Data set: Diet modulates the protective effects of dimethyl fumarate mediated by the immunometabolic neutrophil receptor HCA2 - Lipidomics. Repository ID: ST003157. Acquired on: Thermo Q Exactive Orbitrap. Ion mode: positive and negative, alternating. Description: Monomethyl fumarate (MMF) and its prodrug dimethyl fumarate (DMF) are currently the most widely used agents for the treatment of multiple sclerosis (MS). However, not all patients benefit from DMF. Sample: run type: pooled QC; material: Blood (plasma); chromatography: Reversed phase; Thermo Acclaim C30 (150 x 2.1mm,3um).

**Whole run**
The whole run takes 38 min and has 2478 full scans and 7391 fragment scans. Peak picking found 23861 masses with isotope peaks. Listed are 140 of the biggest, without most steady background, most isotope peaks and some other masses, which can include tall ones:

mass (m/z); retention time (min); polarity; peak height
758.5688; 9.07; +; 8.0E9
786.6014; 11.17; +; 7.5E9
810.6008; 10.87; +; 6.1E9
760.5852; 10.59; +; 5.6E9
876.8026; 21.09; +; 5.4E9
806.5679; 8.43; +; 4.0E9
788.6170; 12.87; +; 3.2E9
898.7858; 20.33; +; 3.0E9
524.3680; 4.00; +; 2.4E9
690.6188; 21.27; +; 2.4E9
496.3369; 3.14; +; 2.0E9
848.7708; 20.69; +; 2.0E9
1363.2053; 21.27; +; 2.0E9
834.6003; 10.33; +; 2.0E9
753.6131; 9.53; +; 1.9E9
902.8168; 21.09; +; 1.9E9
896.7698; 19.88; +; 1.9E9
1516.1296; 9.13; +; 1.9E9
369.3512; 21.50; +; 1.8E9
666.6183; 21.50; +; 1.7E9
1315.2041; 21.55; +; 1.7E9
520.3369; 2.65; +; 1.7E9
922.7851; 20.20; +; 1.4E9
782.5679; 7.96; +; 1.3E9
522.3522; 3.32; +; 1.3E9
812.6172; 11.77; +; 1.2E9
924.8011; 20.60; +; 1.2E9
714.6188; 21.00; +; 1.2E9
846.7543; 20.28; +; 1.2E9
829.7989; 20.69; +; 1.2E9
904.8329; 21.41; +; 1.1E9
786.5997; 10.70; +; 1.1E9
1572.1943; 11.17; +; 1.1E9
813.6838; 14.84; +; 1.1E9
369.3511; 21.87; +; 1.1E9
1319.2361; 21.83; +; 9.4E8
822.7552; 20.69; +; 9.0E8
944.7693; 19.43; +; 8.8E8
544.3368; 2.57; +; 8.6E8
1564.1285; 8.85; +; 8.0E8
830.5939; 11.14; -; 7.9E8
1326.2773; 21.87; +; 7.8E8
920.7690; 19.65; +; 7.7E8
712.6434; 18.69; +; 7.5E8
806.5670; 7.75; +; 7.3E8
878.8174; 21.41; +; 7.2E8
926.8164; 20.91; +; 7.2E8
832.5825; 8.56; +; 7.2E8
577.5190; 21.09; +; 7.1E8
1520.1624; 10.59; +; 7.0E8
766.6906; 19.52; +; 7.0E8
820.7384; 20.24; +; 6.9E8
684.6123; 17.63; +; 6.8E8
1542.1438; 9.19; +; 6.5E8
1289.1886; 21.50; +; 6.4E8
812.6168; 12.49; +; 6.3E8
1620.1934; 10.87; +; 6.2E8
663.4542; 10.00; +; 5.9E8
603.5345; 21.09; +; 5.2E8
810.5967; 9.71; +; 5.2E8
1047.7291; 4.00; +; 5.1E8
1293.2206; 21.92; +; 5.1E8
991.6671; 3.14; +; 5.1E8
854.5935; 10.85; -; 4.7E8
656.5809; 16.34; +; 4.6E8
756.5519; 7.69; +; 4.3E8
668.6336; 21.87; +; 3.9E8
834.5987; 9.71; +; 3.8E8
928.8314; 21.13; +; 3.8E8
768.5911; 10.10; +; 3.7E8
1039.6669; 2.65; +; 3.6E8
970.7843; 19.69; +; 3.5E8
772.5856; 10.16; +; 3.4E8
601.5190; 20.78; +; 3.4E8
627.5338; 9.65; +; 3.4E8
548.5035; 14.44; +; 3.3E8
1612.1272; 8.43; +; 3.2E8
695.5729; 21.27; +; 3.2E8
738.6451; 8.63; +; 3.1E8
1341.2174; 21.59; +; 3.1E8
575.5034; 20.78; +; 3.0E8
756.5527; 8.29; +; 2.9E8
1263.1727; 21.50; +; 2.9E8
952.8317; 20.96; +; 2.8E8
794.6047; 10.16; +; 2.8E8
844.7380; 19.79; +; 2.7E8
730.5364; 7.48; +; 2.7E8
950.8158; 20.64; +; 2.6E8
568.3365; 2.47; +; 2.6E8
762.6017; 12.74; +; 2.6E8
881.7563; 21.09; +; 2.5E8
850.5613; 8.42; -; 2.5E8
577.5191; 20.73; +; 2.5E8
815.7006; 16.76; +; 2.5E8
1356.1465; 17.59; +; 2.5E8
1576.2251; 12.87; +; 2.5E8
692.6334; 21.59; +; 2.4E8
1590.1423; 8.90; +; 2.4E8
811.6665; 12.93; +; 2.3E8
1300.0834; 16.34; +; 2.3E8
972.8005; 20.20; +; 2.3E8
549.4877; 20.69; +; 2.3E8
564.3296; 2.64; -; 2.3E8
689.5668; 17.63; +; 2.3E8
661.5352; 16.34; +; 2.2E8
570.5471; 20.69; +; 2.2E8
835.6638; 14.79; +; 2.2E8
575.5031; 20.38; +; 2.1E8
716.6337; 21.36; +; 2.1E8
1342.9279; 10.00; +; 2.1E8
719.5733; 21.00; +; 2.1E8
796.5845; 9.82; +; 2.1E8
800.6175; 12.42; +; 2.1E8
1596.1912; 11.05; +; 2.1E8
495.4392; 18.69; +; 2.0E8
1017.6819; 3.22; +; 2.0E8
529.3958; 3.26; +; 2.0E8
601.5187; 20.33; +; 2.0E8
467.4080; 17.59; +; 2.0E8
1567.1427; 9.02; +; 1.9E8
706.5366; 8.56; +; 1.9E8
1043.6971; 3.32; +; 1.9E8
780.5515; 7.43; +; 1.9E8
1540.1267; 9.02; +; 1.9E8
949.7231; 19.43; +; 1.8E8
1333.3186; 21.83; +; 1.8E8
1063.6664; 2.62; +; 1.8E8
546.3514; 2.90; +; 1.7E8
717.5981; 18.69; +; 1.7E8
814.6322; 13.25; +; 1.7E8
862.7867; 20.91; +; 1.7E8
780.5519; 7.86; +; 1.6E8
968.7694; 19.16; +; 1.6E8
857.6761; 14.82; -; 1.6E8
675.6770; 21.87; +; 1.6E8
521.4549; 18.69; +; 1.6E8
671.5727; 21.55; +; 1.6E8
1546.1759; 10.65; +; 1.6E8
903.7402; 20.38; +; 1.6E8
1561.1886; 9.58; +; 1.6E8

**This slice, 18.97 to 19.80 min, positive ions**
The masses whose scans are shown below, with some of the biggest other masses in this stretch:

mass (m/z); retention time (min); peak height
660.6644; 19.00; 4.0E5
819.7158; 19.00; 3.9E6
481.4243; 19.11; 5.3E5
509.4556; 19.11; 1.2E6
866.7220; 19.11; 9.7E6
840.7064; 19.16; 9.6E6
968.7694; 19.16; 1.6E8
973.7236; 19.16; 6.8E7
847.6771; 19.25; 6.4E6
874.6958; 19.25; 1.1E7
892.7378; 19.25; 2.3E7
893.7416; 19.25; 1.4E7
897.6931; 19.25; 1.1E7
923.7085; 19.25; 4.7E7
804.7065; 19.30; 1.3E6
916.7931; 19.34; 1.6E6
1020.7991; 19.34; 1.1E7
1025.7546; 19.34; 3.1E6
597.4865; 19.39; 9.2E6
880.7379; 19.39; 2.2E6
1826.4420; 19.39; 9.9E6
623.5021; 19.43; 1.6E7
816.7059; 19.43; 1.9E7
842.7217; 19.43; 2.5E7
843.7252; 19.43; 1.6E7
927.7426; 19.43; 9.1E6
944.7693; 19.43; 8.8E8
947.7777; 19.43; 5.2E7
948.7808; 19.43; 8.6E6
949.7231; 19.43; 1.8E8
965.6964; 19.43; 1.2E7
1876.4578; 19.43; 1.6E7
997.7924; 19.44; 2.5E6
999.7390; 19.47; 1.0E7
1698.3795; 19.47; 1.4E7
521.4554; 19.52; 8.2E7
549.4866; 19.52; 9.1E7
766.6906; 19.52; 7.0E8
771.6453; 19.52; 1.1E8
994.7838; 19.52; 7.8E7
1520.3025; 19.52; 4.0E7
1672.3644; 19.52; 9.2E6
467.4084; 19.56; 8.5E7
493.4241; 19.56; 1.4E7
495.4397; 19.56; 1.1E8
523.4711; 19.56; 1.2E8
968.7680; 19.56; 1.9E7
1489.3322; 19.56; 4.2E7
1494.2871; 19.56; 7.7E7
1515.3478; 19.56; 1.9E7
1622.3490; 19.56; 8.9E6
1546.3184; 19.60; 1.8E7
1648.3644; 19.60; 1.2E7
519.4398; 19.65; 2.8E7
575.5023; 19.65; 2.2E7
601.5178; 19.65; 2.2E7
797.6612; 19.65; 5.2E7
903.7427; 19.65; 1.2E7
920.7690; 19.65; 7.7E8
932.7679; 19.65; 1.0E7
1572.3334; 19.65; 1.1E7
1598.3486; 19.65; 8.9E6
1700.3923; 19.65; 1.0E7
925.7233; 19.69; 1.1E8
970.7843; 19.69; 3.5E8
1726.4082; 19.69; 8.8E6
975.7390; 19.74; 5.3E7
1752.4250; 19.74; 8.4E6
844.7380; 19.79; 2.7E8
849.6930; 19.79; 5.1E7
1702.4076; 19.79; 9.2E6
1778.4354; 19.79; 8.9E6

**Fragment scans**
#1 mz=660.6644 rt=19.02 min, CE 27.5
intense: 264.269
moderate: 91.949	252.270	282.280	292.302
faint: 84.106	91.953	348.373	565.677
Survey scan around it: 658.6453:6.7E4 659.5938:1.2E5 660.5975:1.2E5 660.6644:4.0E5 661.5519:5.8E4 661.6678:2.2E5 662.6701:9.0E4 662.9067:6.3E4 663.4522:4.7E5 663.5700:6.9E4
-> [M+H-H2O]+ of Cer 18:1;O2/26:0, C44H87NO3 (rule-based lipid annotation).
Annotated peaks:
  m/z 292.302 C20H38N+
  m/z 282.280 C18H36NO+
  m/z 264.269 C18H34N+
  m/z 252.270 C17H34N+

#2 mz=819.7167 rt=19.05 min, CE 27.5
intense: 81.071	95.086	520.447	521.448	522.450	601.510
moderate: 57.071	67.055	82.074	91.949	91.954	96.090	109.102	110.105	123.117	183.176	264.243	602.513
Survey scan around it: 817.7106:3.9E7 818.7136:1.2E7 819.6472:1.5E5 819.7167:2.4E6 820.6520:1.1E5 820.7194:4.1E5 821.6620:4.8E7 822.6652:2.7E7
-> Composition C50H95N2O6+; not identified further. Another ion of the same compound would help confirm this.
Annotated peaks:
  m/z 602.513 C38H68NO4+
  m/z 522.450 C32H60NO4+
  m/z 183.176 C12H23O+
  m/z 123.117 C9H15+
  m/z 109.102 C8H13+
  m/z 95.086 C7H11+
  m/z 81.071 C6H9+
  m/z 67.055 C5H7+
  m/z 57.071 C4H9+

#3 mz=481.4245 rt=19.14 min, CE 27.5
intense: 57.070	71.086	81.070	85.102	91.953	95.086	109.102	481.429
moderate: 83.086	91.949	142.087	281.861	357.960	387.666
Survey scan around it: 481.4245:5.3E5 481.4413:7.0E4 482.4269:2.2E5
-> Composition C30H57O4+; not identified further. May be an in-source fragment.
Annotated peaks:
  m/z 481.429 C30H57O4+ (precursor)
  m/z 109.102 C8H13+
  m/z 95.086 C7H11+
  m/z 85.102 C6H13+
  m/z 83.086 C6H11+
  m/z 81.070 C6H9+
  m/z 71.086 C5H11+
  m/z 57.070 C4H9+

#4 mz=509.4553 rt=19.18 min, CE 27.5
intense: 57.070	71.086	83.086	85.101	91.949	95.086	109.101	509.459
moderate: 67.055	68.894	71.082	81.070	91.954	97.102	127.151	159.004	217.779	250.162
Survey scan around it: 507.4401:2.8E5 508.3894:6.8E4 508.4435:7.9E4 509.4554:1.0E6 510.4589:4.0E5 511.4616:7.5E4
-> Composition C32H61O4+; not identified further. May be an in-source fragment.
Annotated peaks:
  m/z 509.459 C32H61O4+ (precursor)
  m/z 109.101 C8H13+
  m/z 97.102 C7H13+
  m/z 95.086 C7H11+
  m/z 85.101 C6H13+
  m/z 83.086 C6H11+
  m/z 81.070 C6H9+
  m/z 71.086 C5H11+
  m/z 67.055 C5H7+
  m/z 57.070 C4H9+

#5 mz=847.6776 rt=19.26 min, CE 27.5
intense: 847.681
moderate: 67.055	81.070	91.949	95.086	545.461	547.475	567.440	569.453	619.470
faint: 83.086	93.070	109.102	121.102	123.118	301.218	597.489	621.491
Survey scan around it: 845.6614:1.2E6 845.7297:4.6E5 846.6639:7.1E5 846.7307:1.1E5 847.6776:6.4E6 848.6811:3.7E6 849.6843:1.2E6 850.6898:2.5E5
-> Likely formula C53H92O6 ([M+Na]+, ion C53H92NaO6+).
Annotated peaks:
  m/z 847.681 C53H92NaO6+ (precursor)
  m/z 619.470 C39H64NaO4+
  m/z 569.453 C35H62NaO4+
  m/z 545.461 C35H61O4+
  m/z 301.218 C20H29O2+
  m/z 123.118 C9H15+
  m/z 121.102 C9H13+
  m/z 109.102 C8H13+
  m/z 95.086 C7H11+
  m/z 93.070 C7H9+
  m/z 83.086 C6H11+
  m/z 81.070 C6H9+
  m/z 67.055 C5H7+

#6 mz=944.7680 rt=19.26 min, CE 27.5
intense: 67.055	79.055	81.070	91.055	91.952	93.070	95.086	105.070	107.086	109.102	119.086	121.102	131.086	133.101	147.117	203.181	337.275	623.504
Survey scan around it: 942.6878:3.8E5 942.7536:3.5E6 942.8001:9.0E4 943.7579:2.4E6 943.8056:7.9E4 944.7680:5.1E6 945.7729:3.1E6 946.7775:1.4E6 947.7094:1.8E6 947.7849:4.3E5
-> Likely formula C61H98O6 ([M+NH4]+, ion C61H102NO6+).
Annotated peaks:
  m/z 623.504 C41H67O4+
  m/z 337.275 C21H37O3+
  m/z 203.181 C15H23+
  m/z 147.117 C11H15+
  m/z 133.101 C10H13+
  m/z 131.086 C10H11+
  m/z 121.102 C9H13+
  m/z 119.086 C9H11+
  m/z 109.102 C8H13+
  m/z 107.086 C8H11+
  m/z 105.070 C8H9+
  m/z 95.086 C7H11+
  m/z 93.070 C7H9+
  m/z 91.055 C7H7+
  m/z 81.070 C6H9+
  m/z 79.055 C6H7+
  m/z 67.055 C5H7+

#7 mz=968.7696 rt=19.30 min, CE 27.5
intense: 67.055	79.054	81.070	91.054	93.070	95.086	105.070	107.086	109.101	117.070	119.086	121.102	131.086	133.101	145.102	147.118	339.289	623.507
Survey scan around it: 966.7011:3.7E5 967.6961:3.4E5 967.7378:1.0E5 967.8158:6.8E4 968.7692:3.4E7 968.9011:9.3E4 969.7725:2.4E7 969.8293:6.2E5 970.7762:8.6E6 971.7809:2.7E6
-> Likely formula C63H98O6 ([M+NH4]+, ion C63H102NO6+).
Annotated peaks:
  m/z 623.507 C41H67O4+
  m/z 339.289 C21H39O3+
  m/z 147.118 C11H15+
  m/z 145.102 C11H13+
  m/z 133.101 C10H13+
  m/z 131.086 C10H11+
  m/z 121.102 C9H13+
  m/z 119.086 C9H11+
  m/z 117.070 C9H9+
  m/z 109.101 C8H13+
  m/z 107.086 C8H11+
  m/z 105.070 C8H9+
  m/z 95.086 C7H11+
  m/z 93.070 C7H9+
  m/z 91.054 C7H7+
  m/z 81.070 C6H9+
  m/z 79.054 C6H7+
  m/z 67.055 C5H7+

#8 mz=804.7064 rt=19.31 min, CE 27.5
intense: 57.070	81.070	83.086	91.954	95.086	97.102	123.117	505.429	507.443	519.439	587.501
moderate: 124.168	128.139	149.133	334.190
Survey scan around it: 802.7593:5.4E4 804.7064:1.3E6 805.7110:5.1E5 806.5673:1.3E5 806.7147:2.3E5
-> Level 3: TG 47:3 | C50H90O6 | [M+NH4]+.
Annotated peaks:
  m/z 587.501 C38H67O4+
  m/z 519.439 C33H59O4+
  m/z 507.443 C32H59O4+
  m/z 505.429 C32H57O4+
  m/z 149.133 C11H17+
  m/z 123.117 C9H15+
  m/z 97.102 C7H13+
  m/z 95.086 C7H11+
  m/z 83.086 C6H11+
  m/z 81.070 C6H9+
  m/z 57.070 C4H9+

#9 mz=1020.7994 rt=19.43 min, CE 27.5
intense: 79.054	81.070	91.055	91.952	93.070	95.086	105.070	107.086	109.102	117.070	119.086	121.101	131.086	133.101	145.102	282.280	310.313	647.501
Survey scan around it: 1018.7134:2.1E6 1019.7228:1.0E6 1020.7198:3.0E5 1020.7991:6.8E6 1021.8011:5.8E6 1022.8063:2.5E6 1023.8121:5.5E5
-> Composition C67H106NO6+; not identified further.
Annotated peaks:
  m/z 647.501 C43H67O4+
  m/z 310.313 C20H40NO+
  m/z 282.280 C18H36NO+
  m/z 145.102 C11H13+
  m/z 133.101 C10H13+
  m/z 131.086 C10H11+
  m/z 121.101 C9H13+
  m/z 119.086 C9H11+
  m/z 117.070 C9H9+
  m/z 109.102 C8H13+
  m/z 107.086 C8H11+
  m/z 105.070 C8H9+
  m/z 95.086 C7H11+
  m/z 93.070 C7H9+
  m/z 91.055 C7H7+
  m/z 81.070 C6H9+
  m/z 79.054 C6H7+

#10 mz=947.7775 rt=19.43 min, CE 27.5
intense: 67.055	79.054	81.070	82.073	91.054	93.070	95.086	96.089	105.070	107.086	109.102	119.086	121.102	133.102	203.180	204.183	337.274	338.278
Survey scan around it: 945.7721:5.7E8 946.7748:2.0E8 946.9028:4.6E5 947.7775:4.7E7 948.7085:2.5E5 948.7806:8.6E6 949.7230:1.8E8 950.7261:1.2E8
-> Composition C60H103N2O6+; not identified further. Another ion of the same compound would help confirm this.
Annotated peaks:
  m/z 337.274 C21H37O3+
  m/z 203.180 C15H23+
  m/z 133.102 C10H13+
  m/z 121.102 C9H13+
  m/z 119.086 C9H11+
  m/z 109.102 C8H13+
  m/z 107.086 C8H11+
  m/z 105.070 C8H9+
  m/z 95.086 C7H11+
  m/z 93.070 C7H9+
  m/z 91.054 C7H7+
  m/z 81.070 C6H9+
  m/z 79.054 C6H7+
  m/z 67.055 C5H7+

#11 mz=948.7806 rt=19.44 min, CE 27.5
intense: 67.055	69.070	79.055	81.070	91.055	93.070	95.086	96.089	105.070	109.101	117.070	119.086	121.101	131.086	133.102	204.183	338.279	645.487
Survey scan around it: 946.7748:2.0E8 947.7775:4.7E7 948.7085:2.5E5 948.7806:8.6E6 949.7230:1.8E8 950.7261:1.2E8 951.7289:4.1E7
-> Small ions: 133.102 C10H13+, 131.086 C10H11+, 121.101 C9H13+, 119.086 C9H11+, 117.070 C9H9+, 109.101 C8H13+, 105.070 C8H9+, 95.086 C7H11+, 93.070 C7H9+, 91.055 C7H7+, 81.070 C6H9+, 79.055 C6H7+, 69.070 C5H9+, 67.055 C5H7+.

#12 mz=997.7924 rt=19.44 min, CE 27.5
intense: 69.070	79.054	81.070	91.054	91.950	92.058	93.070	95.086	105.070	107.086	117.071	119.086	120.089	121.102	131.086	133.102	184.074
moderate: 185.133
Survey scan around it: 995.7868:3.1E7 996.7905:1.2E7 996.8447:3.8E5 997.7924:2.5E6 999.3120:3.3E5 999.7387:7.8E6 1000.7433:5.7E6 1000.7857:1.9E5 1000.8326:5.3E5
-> Small ions: 133.102 C10H13+, 131.086 C10H11+, 121.102 C9H13+, 119.086 C9H11+, 117.071 C9H9+, 107.086 C8H11+, 105.070 C8H9+, 95.086 C7H11+, 93.070 C7H9+, 91.054 C7H7+, 81.070 C6H9+, 79.054 C6H7+, 69.070 C5H9+.

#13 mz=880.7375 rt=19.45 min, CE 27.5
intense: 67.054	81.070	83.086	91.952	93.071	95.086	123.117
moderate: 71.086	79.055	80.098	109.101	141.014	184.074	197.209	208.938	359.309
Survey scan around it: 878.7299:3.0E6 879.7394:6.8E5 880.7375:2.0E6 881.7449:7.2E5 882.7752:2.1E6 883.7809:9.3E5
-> Ion formula probably C56H98NO6+.
Annotated peaks:
  m/z 123.117 C9H15+
  m/z 109.101 C8H13+
  m/z 95.086 C7H11+
  m/z 93.071 C7H9+
  m/z 83.086 C6H11+
  m/z 81.070 C6H9+
  m/z 79.055 C6H7+
  m/z 71.086 C5H11+
  m/z 67.054 C5H7+

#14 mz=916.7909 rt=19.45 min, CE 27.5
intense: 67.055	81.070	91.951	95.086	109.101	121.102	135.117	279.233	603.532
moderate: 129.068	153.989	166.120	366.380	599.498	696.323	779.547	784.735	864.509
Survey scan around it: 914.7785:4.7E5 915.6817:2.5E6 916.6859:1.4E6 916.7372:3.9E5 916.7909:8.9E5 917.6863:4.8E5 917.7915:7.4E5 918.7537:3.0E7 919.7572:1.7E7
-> Ion formula probably C57H106NO7+. This scan alone may not settle the call. The spectrum may be mixed.
Annotated peaks:
  m/z 784.735 C55H94NO+
  m/z 603.532 C39H71O4+
  m/z 279.233 C18H31O2+
  m/z 135.117 C10H15+
  m/z 121.102 C9H13+
  m/z 109.101 C8H13+
  m/z 95.086 C7H11+
  m/z 81.070 C6H9+
  m/z 67.055 C5H7+

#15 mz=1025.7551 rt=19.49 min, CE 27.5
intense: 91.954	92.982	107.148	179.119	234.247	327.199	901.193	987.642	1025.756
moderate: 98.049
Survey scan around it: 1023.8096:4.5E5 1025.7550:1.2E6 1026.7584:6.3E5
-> Composition C67H102NaO6+; not identified further. Another ion of the same compound would help confirm this. Some main peaks are unassigned, so the spectrum may be mixed.

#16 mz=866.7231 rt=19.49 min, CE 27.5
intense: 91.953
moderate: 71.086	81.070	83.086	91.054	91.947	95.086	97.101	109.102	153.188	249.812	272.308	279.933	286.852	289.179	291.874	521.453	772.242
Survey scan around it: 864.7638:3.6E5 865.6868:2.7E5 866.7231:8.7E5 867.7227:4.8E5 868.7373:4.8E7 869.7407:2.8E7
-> Ion formula probably C55H96NO6+. Some main peaks are unassigned, so the spectrum may be mixed.

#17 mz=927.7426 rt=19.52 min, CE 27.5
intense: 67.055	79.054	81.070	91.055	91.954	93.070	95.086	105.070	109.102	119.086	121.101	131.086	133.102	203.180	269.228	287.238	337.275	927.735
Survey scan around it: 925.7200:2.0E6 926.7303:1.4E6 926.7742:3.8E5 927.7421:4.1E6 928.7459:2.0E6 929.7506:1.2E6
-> This mass peaks at the same time as that of scan 6, and the two masses fit one molecule, C61H98O6, as [M+NH4]+ there and [M+H]+ here. From this scan alone: Small ions: 133.102 C10H13+, 131.086 C10H11+, 121.101 C9H13+, 119.086 C9H11+, 109.102 C8H13+, 105.070 C8H9+, 95.086 C7H11+, 93.070 C7H9+, 91.055 C7H7+, 81.070 C6H9+, 79.054 C6H7+, 67.055 C5H7+.

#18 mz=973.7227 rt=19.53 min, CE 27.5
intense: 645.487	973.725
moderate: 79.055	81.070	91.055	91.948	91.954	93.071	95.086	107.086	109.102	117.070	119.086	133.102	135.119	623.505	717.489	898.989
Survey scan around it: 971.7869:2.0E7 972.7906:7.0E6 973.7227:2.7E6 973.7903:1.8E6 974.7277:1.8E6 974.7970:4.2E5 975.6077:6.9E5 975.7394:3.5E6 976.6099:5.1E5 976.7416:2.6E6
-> This mass peaks at the same time as that of scan 7, and the two masses fit one molecule, C63H98O6, as [M+NH4]+ there and [M+Na]+ here. The ion is then C63H98NaO6+.
Annotated peaks:
  m/z 973.725 C63H98NaO6+ (precursor)
  m/z 717.489 C47H66NaO4+
  m/z 133.102 C10H13+
  m/z 119.086 C9H11+
  m/z 117.070 C9H9+
  m/z 109.102 C8H13+
  m/z 107.086 C8H11+
  m/z 95.086 C7H11+
  m/z 93.071 C7H9+
  m/z 91.055 C7H7+
  m/z 81.070 C6H9+
  m/z 79.055 C6H7+

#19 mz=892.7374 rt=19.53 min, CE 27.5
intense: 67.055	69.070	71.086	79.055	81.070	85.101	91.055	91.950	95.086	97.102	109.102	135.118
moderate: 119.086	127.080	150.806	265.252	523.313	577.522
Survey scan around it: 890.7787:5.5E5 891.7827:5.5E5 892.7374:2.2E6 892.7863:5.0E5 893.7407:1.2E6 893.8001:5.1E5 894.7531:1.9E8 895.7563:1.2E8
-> Ion formula probably C57H98NO6+.
Annotated peaks:
  m/z 577.522 C37H69O4+
  m/z 265.252 C18H33O+
  m/z 135.118 C10H15+
  m/z 119.086 C9H11+
  m/z 109.102 C8H13+
  m/z 97.102 C7H13+
  m/z 95.086 C7H11+
  m/z 91.055 C7H7+
  m/z 85.101 C6H13+
  m/z 81.070 C6H9+
  m/z 79.055 C6H7+
  m/z 71.086 C5H11+
  m/z 69.070 C5H9+
  m/z 67.055 C5H7+

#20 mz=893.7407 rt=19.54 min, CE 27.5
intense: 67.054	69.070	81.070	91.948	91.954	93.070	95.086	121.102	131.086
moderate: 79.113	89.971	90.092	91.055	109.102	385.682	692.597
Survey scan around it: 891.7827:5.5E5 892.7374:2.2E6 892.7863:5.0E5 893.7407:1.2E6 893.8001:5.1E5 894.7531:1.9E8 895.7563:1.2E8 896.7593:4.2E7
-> Ion formula probably C57H98NO6+. What was isolated is the M+1 isotope of that ion.

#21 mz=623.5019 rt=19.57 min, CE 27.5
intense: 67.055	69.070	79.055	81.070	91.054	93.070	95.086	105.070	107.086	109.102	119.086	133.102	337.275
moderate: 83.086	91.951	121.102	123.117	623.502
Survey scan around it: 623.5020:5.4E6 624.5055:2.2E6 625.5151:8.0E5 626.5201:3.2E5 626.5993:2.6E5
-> This mass peaks at the same time as that of scan 6, whose fragments include this mass, so it may be a piece formed before the scan. Going by this scan only: Ion formula probably C41H67O4+.
Annotated peaks:
  m/z 623.502 C41H67O4+ (precursor)
  m/z 337.275 C21H37O3+
  m/z 133.102 C10H13+
  m/z 123.117 C9H15+
  m/z 121.102 C9H13+
  m/z 119.086 C9H11+
  m/z 109.102 C8H13+
  m/z 107.086 C8H11+
  m/z 105.070 C8H9+
  m/z 95.086 C7H11+
  m/z 93.070 C7H9+
  m/z 91.054 C7H7+
  m/z 83.086 C6H11+
  m/z 81.070 C6H9+
  m/z 79.055 C6H7+
  m/z 69.070 C5H9+
  m/z 67.055 C5H7+

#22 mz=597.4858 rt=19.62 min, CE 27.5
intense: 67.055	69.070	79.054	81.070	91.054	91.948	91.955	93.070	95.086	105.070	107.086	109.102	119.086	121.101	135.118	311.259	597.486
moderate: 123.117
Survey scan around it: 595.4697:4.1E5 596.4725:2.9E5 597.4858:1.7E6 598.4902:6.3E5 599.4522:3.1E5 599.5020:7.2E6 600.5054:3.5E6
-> Composition C37H66NaO4+; not identified further. Another ion of the same compound would help confirm this.
Annotated peaks:
  m/z 597.486 C37H66NaO4+ (precursor)
  m/z 135.118 C10H15+
  m/z 123.117 C9H15+
  m/z 121.101 C9H13+
  m/z 119.086 C9H11+
  m/z 109.102 C8H13+
  m/z 107.086 C8H11+
  m/z 105.070 C8H9+
  m/z 95.086 C7H11+
  m/z 93.070 C7H9+
  m/z 91.054 C7H7+
  m/z 81.070 C6H9+
  m/z 79.054 C6H7+
  m/z 69.070 C5H9+
  m/z 67.055 C5H7+

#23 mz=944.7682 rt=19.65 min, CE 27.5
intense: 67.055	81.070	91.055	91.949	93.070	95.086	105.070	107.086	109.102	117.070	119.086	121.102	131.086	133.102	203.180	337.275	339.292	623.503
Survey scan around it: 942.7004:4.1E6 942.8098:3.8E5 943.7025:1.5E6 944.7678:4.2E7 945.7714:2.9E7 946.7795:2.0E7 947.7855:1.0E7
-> Ion formula probably C61H102NO6+. Another ion of the same compound would help confirm this.
Annotated peaks:
  m/z 623.503 C41H67O4+
  m/z 339.292 C21H39O3+
  m/z 337.275 C21H37O3+
  m/z 203.180 C15H23+
  m/z 133.102 C10H13+
  m/z 131.086 C10H11+
  m/z 121.102 C9H13+
  m/z 119.086 C9H11+
  m/z 117.070 C9H9+
  m/z 109.102 C8H13+
  m/z 107.086 C8H11+
  m/z 105.070 C8H9+
  m/z 95.086 C7H11+
  m/z 93.070 C7H9+
  m/z 91.055 C7H7+
  m/z 81.070 C6H9+
  m/z 67.055 C5H7+

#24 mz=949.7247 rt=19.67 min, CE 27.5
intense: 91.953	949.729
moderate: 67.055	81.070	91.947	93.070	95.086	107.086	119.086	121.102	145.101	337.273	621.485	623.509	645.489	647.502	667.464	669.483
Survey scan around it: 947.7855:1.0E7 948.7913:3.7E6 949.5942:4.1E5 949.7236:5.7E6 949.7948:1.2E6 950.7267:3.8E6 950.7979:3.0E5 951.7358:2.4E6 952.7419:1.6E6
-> This mass peaks at the same time as that of scan 6, and the two masses fit one molecule, C61H98O6, as [M+NH4]+ there and [M+Na]+ here. That would make the ion C61H98NaO6+.
Annotated peaks:
  m/z 949.729 C61H98NaO6+ (precursor)
  m/z 669.483 C43H66NaO4+
  m/z 623.509 C41H67O4+
  m/z 145.101 C11H13+
  m/z 121.102 C9H13+
  m/z 119.086 C9H11+
  m/z 107.086 C8H11+
  m/z 95.086 C7H11+
  m/z 93.070 C7H9+
  m/z 81.070 C6H9+
  m/z 67.055 C5H7+

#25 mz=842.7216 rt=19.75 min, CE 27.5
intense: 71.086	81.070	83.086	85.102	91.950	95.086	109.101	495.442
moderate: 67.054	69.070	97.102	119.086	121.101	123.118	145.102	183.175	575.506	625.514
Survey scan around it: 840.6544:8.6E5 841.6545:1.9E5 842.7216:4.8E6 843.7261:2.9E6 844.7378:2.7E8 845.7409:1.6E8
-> Composition C53H96NO6+; not identified further. This scan alone may not settle the call.
Annotated peaks:
  m/z 575.506 C37H67O4+
  m/z 495.442 C31H59O4+
  m/z 183.175 C12H23O+
  m/z 145.102 C11H13+
  m/z 123.118 C9H15+
  m/z 121.101 C9H13+
  m/z 119.086 C9H11+
  m/z 109.101 C8H13+
  m/z 97.102 C7H13+
  m/z 95.086 C7H11+
  m/z 85.102 C6H13+
  m/z 83.086 C6H11+
  m/z 81.070 C6H9+
  m/z 71.086 C5H11+
  m/z 69.070 C5H9+
  m/z 67.054 C5H7+

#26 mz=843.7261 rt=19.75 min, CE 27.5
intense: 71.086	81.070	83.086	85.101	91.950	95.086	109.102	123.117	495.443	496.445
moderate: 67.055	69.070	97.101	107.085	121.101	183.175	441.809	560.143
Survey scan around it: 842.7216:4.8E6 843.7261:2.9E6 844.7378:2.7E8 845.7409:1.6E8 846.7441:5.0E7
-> Ion formula probably C53H96NO6+. What was isolated is the M+1 isotope of that ion.

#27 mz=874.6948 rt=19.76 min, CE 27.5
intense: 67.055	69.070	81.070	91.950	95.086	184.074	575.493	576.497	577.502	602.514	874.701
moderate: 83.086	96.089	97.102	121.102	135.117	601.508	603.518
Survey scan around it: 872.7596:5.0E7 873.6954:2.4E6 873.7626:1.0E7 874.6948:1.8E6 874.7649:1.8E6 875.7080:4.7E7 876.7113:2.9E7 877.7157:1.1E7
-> Small ions: 135.117 C10H15+, 121.102 C9H13+, 97.102 C7H13+, 95.086 C7H11+, 83.086 C6H11+, 81.070 C6H9+, 69.070 C5H9+, 67.055 C5H7+. The spectrum may be mixed.

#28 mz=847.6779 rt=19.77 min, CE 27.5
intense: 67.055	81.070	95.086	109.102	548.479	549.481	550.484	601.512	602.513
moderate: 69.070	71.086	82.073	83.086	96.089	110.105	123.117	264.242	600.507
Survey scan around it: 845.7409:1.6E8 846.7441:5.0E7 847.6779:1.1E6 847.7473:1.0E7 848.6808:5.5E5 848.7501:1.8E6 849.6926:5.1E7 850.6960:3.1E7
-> Ion formula probably C53H92NaO6+. Another ion of the same compound would help confirm this. The spectrum may be mixed.
Annotated peaks:
  m/z 123.117 C9H15+
  m/z 109.102 C8H13+
  m/z 95.086 C7H11+
  m/z 83.086 C6H11+
  m/z 81.070 C6H9+
  m/z 71.086 C5H11+
  m/z 69.070 C5H9+
  m/z 67.055 C5H7+

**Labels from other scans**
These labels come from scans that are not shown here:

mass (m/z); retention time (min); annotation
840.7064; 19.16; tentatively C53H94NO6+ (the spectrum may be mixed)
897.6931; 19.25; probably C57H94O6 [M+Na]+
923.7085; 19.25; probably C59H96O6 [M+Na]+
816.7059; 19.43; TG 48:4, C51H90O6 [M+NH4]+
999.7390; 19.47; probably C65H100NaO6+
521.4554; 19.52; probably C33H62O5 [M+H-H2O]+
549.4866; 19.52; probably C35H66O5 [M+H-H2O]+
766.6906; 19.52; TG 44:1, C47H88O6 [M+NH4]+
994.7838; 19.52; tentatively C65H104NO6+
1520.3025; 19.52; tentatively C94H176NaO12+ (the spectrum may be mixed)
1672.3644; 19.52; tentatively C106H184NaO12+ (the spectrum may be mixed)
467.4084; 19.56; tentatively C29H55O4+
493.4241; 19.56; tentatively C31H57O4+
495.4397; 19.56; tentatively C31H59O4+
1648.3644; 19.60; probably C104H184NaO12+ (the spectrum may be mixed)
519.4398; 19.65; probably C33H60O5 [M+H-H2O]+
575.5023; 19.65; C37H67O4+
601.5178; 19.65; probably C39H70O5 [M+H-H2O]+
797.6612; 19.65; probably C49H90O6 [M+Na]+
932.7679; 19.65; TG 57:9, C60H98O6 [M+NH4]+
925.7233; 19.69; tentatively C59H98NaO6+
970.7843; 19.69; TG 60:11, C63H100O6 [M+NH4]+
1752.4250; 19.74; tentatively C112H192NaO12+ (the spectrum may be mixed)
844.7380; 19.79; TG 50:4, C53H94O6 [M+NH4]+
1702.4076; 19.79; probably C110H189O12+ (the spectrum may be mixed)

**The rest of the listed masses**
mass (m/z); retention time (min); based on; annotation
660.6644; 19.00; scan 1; Cer 18:1;O2/26:0, C44H87NO3 [M+H-H2O]+
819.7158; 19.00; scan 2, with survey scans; probably an isotope peak of 816.7070, and not the ion that its scan alone suggests
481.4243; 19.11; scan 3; C30H57O4+
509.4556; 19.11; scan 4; C32H61O4+
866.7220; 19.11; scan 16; tentatively C55H96NO6+ (the spectrum may be mixed)
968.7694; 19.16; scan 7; probably C63H98O6 [M+NH4]+
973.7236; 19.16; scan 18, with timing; probably [M+Na]+ of the molecule that gives 968.7694 (C63H98O6)
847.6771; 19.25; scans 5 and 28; probably C53H92O6 [M+Na]+
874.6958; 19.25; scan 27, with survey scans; probably an isotope peak of 873.6933
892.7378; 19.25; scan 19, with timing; probably [M+NH4]+ of the molecule that gives 897.6931 (C57H94O6)
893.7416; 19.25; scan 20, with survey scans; probably an isotope peak of 892.7378
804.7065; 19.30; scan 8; TG 47:3, C50H90O6 [M+NH4]+
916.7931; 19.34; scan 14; tentatively C57H106NO7+ (the spectrum may be mixed)
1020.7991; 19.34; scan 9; C67H106NO6+
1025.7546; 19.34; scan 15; probably C67H102NaO6+ (the spectrum may be mixed)
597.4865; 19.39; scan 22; probably C37H66NaO4+
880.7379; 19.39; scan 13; tentatively C56H98NO6+
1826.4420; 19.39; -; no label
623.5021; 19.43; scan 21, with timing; C41H67O4+, probably an in-source fragment of the molecule that gives 944.7693 (C61H98O6)
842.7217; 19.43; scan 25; probably C53H96NO6+
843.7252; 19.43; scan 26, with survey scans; probably an isotope peak of 842.7217
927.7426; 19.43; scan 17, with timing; probably [M+H]+ of the molecule that gives 944.7693 (C61H98O6)
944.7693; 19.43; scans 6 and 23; probably C61H98O6 [M+NH4]+
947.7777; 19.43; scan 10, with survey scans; probably an isotope peak of 944.7693, and not the ion that its scan alone suggests
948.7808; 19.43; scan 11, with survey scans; probably an isotope peak of 944.7693
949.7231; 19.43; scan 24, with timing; probably [M+Na]+ of the molecule that gives 944.7693 (C61H98O6)
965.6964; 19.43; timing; probably [M+K]+ of the molecule that gives 944.7693 (C61H98O6)
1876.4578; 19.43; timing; probably [2M+Na]+ of the molecule that gives 944.7693 (C61H98O6)
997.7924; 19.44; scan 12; no label
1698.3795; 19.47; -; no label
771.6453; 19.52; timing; probably [M+Na]+ of the molecule that gives 766.6906 (TG 44:1)
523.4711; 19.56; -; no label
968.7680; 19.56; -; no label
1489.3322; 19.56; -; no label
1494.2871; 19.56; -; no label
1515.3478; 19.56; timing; probably [2M+NH4]+ of the molecule that gives 766.6906 (TG 44:1)
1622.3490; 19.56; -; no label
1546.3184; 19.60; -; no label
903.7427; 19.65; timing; probably [M+H]+ of the molecule that gives 925.7233 (tentatively C59H98O6)
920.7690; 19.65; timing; probably [M+NH4]+ of the molecule that gives 925.7233 (tentatively C59H98O6)
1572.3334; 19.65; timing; probably [2M+Na]+ of the molecule that gives 797.6612 (C49H90O6)
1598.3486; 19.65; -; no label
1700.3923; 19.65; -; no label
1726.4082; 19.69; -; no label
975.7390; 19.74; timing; probably [M+Na]+ of the molecule that gives 970.7843 (TG 60:11)
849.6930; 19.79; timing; probably [M+Na]+ of the molecule that gives 844.7380 (TG 50:4)
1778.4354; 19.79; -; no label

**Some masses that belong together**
- At 19.16 min, 2 masses probably come from one molecule, C63H98O6: 968.7694 [M+NH4]+ and 973.7236 [M+Na]+.
- At 19.25 min, 2 masses probably come from one molecule, C57H94O6: 897.6931 [M+Na]+ and 892.7378 [M+NH4]+.
- At 19.43 min, 6 masses probably come from one molecule, C61H98O6: 944.7693 [M+NH4]+, 927.7426 [M+H]+, 949.7231 [M+Na]+, 965.6964 [M+K]+, 1876.4578 [2M+Na]+ and 623.5021 fragment.
- At 19.52 min, 3 masses probably come from one molecule, TG 44:1 (C47H88O6): 766.6906 [M+NH4]+, 771.6453 [M+Na]+ and 1515.3478 [2M+NH4]+.
- At 19.65 min, 2 masses probably come from one molecule, C49H90O6: 797.6612 [M+Na]+ and 1572.3334 [2M+Na]+.
- At 19.69 min, 2 masses probably come from one molecule, TG 60:11 (C63H100O6): 970.7843 [M+NH4]+ and 975.7390 [M+Na]+.
- At 19.69 min, 3 masses probably come from one molecule, C59H98O6: 925.7233 [M+Na]+, 903.7427 [M+H]+ and 920.7690 [M+NH4]+.
- At 19.79 min, 2 masses probably come from one molecule, TG 50:4 (C53H94O6): 844.7380 [M+NH4]+ and 849.6930 [M+Na]+.